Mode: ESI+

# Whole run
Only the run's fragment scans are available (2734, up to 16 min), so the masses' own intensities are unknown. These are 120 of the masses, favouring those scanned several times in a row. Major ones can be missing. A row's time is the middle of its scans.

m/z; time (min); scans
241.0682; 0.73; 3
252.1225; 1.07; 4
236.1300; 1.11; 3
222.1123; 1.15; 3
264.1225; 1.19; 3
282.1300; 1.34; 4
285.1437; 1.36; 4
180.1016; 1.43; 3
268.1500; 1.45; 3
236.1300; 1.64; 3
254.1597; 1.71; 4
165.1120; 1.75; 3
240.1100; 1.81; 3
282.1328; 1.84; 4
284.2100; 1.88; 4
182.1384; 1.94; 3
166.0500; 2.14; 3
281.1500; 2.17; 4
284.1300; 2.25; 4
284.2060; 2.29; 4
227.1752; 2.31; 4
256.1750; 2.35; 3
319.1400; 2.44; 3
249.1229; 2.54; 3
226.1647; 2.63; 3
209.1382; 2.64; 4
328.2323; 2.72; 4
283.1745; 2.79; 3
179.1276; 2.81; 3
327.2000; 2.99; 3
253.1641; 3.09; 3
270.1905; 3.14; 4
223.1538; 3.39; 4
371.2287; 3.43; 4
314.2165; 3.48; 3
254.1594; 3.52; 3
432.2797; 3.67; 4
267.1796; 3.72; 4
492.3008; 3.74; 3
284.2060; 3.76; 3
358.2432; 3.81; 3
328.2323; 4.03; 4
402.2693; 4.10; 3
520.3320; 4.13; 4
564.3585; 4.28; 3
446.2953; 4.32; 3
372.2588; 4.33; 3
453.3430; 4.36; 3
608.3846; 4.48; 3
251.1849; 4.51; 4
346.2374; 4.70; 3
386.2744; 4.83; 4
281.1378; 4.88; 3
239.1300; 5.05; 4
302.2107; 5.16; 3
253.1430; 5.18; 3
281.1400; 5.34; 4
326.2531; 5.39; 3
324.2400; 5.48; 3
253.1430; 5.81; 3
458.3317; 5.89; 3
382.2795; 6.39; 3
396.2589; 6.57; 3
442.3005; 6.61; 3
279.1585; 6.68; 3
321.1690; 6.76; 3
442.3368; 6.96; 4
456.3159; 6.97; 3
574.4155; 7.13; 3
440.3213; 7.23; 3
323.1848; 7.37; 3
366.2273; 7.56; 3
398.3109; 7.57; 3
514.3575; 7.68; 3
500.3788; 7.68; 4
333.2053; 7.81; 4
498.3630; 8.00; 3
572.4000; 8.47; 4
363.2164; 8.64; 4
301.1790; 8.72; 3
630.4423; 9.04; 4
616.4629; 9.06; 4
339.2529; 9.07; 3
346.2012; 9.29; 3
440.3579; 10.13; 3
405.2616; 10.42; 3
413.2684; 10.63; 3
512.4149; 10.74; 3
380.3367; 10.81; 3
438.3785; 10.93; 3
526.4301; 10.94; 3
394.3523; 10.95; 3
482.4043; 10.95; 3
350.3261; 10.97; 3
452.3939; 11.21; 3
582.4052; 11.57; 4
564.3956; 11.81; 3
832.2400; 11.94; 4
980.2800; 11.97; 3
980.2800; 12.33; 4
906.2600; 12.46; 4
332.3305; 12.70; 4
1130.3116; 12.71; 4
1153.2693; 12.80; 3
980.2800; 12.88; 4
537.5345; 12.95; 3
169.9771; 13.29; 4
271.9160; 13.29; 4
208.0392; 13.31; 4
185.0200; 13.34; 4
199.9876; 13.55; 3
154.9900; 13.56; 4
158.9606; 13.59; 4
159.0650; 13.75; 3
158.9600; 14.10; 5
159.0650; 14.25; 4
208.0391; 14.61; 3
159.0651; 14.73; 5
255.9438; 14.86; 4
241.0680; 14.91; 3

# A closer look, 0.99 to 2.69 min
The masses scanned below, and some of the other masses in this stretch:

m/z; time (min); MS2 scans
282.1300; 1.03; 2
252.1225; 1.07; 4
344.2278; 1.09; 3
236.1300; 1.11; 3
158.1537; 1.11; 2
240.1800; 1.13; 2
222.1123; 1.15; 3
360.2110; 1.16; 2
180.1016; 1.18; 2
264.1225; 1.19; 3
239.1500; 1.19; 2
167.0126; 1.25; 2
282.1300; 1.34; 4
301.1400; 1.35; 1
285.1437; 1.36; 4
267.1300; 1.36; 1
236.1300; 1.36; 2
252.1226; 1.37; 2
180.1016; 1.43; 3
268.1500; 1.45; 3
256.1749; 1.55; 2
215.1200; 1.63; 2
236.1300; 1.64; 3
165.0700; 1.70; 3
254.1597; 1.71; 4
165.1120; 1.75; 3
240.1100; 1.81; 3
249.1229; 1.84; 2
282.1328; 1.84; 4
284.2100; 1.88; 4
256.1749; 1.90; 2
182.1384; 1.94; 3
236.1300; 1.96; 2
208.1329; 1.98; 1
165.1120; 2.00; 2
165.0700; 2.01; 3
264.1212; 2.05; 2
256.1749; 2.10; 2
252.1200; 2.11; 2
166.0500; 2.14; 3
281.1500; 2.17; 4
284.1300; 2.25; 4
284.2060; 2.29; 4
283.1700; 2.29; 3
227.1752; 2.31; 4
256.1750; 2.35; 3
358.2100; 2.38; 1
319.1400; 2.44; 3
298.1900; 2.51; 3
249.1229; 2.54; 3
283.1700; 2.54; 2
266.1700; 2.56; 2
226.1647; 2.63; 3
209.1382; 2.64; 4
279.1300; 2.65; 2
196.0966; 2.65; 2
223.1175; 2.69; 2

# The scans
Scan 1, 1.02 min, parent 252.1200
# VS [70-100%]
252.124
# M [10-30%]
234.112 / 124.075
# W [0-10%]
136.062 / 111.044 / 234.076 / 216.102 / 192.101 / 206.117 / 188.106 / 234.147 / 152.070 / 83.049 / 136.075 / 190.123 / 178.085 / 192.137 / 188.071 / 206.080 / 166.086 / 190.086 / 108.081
Assigned product ions: 234.112 C13H16NO3+, 216.102 C13H14NO2+, 124.075 C7H10NO+, 111.044 C6H7O2+. Best ion formula, uncertain: C13H18NO4+.

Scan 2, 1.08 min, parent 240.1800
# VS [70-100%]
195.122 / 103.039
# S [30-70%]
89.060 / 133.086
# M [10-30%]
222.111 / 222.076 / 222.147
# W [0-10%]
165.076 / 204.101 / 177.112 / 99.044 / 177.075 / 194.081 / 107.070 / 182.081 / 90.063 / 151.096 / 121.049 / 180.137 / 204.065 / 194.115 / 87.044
Fragments: 195.122 C8H19O5+, 103.039 C4H7O3+, 89.060 C4H9O2+. C10H26NO5+; most likely C10H22O5 as [M+NH4]+. No structure assigned. Class: Organooxygen compounds.
Candidates for C10H22O5 [M+NH4]+, with the chance of each:
- 3,6,9,12-Tetraoxatetradecan-1-ol, CCOCCOCCOCCOCCO (43%)
- other (57%)

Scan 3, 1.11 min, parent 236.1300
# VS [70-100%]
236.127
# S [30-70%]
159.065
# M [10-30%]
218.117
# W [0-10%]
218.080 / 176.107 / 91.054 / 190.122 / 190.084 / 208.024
Fragments: 218.117 C13H16NO2+, 176.107 C11H14NO+. C13H18NO3+; most likely C13H17NO3 as [M+H]+. No structure assigned.

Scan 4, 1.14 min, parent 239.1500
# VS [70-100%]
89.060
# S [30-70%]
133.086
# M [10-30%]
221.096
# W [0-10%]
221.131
Fragments with one fitting formula: 89.060 C4H9O2+. Commonly read as 89.060 (polyethylene glycol unit), though other structures fit.

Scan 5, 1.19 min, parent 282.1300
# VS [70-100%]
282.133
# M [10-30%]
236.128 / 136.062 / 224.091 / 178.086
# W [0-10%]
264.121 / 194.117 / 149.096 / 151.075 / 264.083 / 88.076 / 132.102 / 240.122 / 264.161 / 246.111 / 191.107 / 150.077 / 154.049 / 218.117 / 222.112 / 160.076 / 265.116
Fragments with one fitting formula: 150.077 C6H8N5+, 136.062 C5H6N5+, 132.102 C6H14NO2+, 88.076 C4H10NO+. Commonly read as 136.062 (protonated adenine), though other structures fit.

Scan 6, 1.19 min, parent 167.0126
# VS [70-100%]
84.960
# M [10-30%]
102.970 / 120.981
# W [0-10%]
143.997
Reads as inorganic or metal-containing ion.

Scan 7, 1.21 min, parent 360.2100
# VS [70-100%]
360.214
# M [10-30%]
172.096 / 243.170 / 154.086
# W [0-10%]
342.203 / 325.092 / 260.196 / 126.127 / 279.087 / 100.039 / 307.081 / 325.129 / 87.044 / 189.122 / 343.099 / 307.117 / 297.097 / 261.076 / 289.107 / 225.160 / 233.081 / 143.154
Fragments with one fitting formula: 154.086 C8H12NO2+, 143.154 C8H19N2+, 126.127 C8H16N+, 100.039 C4H6NO2+, 87.044 C4H7O2+.

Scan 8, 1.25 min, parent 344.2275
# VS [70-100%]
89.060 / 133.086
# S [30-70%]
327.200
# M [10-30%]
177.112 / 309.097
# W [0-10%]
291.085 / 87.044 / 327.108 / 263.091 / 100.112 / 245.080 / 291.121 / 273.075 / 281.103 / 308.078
Assigned product ions: 327.200 C14H31O8+, 89.060 C4H9O2+. Likely heptaethylene glycol, OCCOCCOCCOCCOCCOCCOCCO or a close isomer (C14H30O8, [M+NH4]+).
Candidates for C14H30O8 [M+NH4]+, with the chance of each:
- heptaethylene glycol, OCCOCCOCCOCCOCCOCCOCCO (14%)
- other (86%)

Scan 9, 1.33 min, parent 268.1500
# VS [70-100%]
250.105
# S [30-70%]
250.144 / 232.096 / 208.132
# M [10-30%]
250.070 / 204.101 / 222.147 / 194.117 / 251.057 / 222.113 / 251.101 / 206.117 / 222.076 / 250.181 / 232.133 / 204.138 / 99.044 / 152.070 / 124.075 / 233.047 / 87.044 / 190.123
Fragments with one fitting formula: 99.044 C5H7O2+, 87.044 C4H7O2+.

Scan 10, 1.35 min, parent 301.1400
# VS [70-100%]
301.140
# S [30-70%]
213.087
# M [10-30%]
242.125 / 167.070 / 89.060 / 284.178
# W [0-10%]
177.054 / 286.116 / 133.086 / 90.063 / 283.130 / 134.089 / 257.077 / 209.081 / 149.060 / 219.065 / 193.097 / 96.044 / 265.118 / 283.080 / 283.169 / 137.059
Fragments: 213.087 C9H13N2O4+, 167.070 C9H11O3+, 89.060 C4H9O2+. C13H21N2O6+; most likely C13H20N2O6 as [M+H]+. No structure assigned.

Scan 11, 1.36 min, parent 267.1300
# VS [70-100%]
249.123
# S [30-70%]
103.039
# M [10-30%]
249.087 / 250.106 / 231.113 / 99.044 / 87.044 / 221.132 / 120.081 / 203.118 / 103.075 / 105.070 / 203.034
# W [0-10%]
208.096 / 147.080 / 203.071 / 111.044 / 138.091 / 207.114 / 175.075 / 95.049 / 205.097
Likely calcium adduct ion: CaC10H27O3S+.

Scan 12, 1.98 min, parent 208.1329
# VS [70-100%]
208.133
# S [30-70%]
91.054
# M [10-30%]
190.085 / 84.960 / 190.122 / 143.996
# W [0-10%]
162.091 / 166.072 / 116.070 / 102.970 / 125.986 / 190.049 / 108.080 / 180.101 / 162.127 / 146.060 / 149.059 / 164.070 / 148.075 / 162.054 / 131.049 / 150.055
Assigned product ions: 190.122 C12H16NO+, 91.054 C7H7+. Ion formula C12H18NO2+; adduct and structure open.

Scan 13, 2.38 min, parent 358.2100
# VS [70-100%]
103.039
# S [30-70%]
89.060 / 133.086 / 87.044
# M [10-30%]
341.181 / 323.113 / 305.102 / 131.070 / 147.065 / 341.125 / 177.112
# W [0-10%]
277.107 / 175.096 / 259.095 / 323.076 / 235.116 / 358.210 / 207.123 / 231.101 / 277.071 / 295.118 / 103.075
Fragments with one fitting formula: 147.065 C6H11O4+, 131.070 C6H11O3+, 103.039 C4H7O3+, 89.060 C4H9O2+, 87.044 C4H7O2+. Commonly read as 89.060 (polyethylene glycol unit), though other structures fit.

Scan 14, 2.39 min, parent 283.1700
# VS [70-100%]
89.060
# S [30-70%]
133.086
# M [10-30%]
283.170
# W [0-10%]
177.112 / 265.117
Fragments with one fitting formula: 89.060 C4H9O2+. Commonly read as 89.060 (polyethylene glycol unit), though other structures fit.

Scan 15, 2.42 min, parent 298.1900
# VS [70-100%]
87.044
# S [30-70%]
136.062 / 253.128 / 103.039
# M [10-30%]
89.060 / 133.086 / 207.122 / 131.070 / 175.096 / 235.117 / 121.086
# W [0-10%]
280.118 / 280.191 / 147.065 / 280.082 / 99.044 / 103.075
Fragments with one fitting formula: 89.060 C4H9O2+, 87.044 C4H7O2+. Commonly read as 89.060 (polyethylene glycol unit), though other structures fit.

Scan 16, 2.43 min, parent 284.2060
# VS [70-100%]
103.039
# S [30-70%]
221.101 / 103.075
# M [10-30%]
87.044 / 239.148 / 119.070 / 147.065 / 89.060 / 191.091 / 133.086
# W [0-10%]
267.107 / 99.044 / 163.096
Peaks explained: 103.075 C5H11O2+, 103.039 C4H7O3+, 87.044 C4H7O2+. Best ion formula, uncertain: C12H30NO6+.

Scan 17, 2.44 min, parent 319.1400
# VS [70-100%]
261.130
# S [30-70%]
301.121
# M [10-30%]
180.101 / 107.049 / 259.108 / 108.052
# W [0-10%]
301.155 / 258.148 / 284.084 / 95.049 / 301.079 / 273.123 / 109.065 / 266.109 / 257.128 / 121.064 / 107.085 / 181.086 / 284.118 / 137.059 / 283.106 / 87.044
Fragments with one fitting formula: 121.064 C8H9O+, 109.065 C7H9O+, 107.085 C8H11+, 107.049 C7H7O+, 95.049 C6H7O+.

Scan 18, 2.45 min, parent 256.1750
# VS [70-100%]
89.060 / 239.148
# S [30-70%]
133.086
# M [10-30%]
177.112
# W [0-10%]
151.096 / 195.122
Fragments: 239.148 C10H23O6+, 177.112 C8H17O4+, 89.060 C4H9O2+. Tentatively pentaethylene glycol, OCCOCCOCCOCCOCCO (C10H22O6, [M+NH4]+).
Candidates for C10H22O6 [M+NH4]+, with the chance of each:
- pentaethylene glycol, OCCOCCOCCOCCOCCO (51%)
- other (49%)

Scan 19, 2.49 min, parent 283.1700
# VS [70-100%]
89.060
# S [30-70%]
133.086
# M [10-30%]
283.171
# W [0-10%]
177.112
Fragments with one fitting formula: 89.060 C4H9O2+. Commonly read as 89.060 (polyethylene glycol unit), though other structures fit.

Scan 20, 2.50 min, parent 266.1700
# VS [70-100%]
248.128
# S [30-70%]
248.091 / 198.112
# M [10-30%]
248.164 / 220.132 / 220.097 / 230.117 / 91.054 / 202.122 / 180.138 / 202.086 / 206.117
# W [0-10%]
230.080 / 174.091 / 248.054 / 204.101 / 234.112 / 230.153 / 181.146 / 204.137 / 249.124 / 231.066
Fragments with one fitting formula: 91.054 C7H7+.

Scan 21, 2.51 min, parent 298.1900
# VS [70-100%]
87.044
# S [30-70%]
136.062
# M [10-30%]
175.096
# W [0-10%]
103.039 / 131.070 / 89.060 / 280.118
Fragments with one fitting formula: 89.060 C4H9O2+, 87.044 C4H7O2+.

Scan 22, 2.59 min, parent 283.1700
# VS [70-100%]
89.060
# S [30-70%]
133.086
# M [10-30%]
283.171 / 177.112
Fragments with one fitting formula: 89.060 C4H9O2+. Commonly read as 89.060 (polyethylene glycol unit), though other structures fit.

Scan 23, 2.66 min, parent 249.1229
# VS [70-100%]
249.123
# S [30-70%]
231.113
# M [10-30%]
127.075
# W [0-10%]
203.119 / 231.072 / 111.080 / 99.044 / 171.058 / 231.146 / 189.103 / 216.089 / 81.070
Ion formula C13H17N2O3+; adduct and structure open. This scan alone may not settle the call.

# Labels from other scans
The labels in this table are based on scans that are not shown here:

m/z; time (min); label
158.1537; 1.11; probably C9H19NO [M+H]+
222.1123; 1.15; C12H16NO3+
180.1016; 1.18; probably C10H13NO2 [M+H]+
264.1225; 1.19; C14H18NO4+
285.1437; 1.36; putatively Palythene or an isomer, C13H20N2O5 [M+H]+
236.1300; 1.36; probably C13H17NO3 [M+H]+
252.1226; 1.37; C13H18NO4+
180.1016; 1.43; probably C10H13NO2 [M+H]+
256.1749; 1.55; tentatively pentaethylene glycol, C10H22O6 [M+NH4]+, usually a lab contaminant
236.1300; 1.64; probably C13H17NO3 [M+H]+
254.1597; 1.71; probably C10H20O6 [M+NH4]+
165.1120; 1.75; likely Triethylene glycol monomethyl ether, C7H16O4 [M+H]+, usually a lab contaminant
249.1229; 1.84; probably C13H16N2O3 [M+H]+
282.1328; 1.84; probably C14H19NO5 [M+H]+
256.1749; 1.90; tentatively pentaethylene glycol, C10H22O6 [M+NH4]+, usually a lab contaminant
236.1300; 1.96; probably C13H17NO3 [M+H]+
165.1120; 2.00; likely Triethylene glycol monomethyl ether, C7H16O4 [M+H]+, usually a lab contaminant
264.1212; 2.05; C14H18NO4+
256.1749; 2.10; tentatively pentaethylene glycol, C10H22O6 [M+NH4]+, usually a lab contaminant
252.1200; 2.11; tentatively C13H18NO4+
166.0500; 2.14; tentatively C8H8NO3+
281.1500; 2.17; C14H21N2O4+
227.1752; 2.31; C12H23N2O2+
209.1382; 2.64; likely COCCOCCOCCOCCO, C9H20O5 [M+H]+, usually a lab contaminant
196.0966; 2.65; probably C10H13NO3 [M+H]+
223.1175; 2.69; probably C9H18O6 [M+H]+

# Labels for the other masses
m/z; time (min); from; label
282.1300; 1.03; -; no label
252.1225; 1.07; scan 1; tentatively C13H18NO4+
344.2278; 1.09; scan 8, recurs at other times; likely heptaethylene glycol or an isomer, C14H30O8 [M+NH4]+, usually a lab contaminant (perhaps background, or a peak's tail)
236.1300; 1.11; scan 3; probably C13H17NO3 [M+H]+
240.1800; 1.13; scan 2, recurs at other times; probably C10H22O5 [M+NH4]+ (perhaps background, or a peak's tail)
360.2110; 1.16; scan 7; no label
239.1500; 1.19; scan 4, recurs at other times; no label (perhaps background, or a peak's tail)
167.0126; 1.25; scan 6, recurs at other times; probably an inorganic or metal-containing ion (perhaps background, or a peak's tail)
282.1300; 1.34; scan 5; no label
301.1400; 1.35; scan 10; probably C13H20N2O6 [M+H]+
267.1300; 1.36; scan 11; probably a calcium adduct ion
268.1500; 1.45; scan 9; no label
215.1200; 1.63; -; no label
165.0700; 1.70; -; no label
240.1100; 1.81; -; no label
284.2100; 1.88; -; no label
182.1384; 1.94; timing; probably [M+NH4]+ of the molecule that gives 165.1120 (likely Triethylene glycol monomethyl ether), usually a lab contaminant
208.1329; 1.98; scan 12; C12H18NO2+
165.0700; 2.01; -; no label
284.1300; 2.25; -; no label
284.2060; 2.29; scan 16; tentatively C12H30NO6+, in a PEG-type series, so probably a contaminant
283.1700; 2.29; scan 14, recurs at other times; no label (perhaps background, or a peak's tail)
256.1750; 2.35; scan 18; tentatively pentaethylene glycol, C10H22O6 [M+NH4]+, usually a lab contaminant
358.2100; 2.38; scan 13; no label
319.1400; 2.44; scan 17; no label
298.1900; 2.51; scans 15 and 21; no label
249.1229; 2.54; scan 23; probably C13H17N2O3+
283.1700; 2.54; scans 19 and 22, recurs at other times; no label (perhaps background, or a peak's tail)
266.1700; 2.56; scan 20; no label
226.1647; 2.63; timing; probably [M+NH4]+ of the molecule that gives 209.1382 (likely COCCOCCOCCOCCO), usually a lab contaminant
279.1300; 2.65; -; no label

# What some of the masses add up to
- At 2.00 min, 2 masses probably come from one molecule, likely Triethylene glycol monomethyl ether (C7H16O4), usually a lab contaminant: 165.1120 [M+H]+ and 182.1384 [M+NH4]+.
- At 2.64 min, 2 masses probably come from one molecule, likely COCCOCCOCCOCCO (C9H20O5), usually a lab contaminant: 209.1382 [M+H]+ and 226.1647 [M+NH4]+.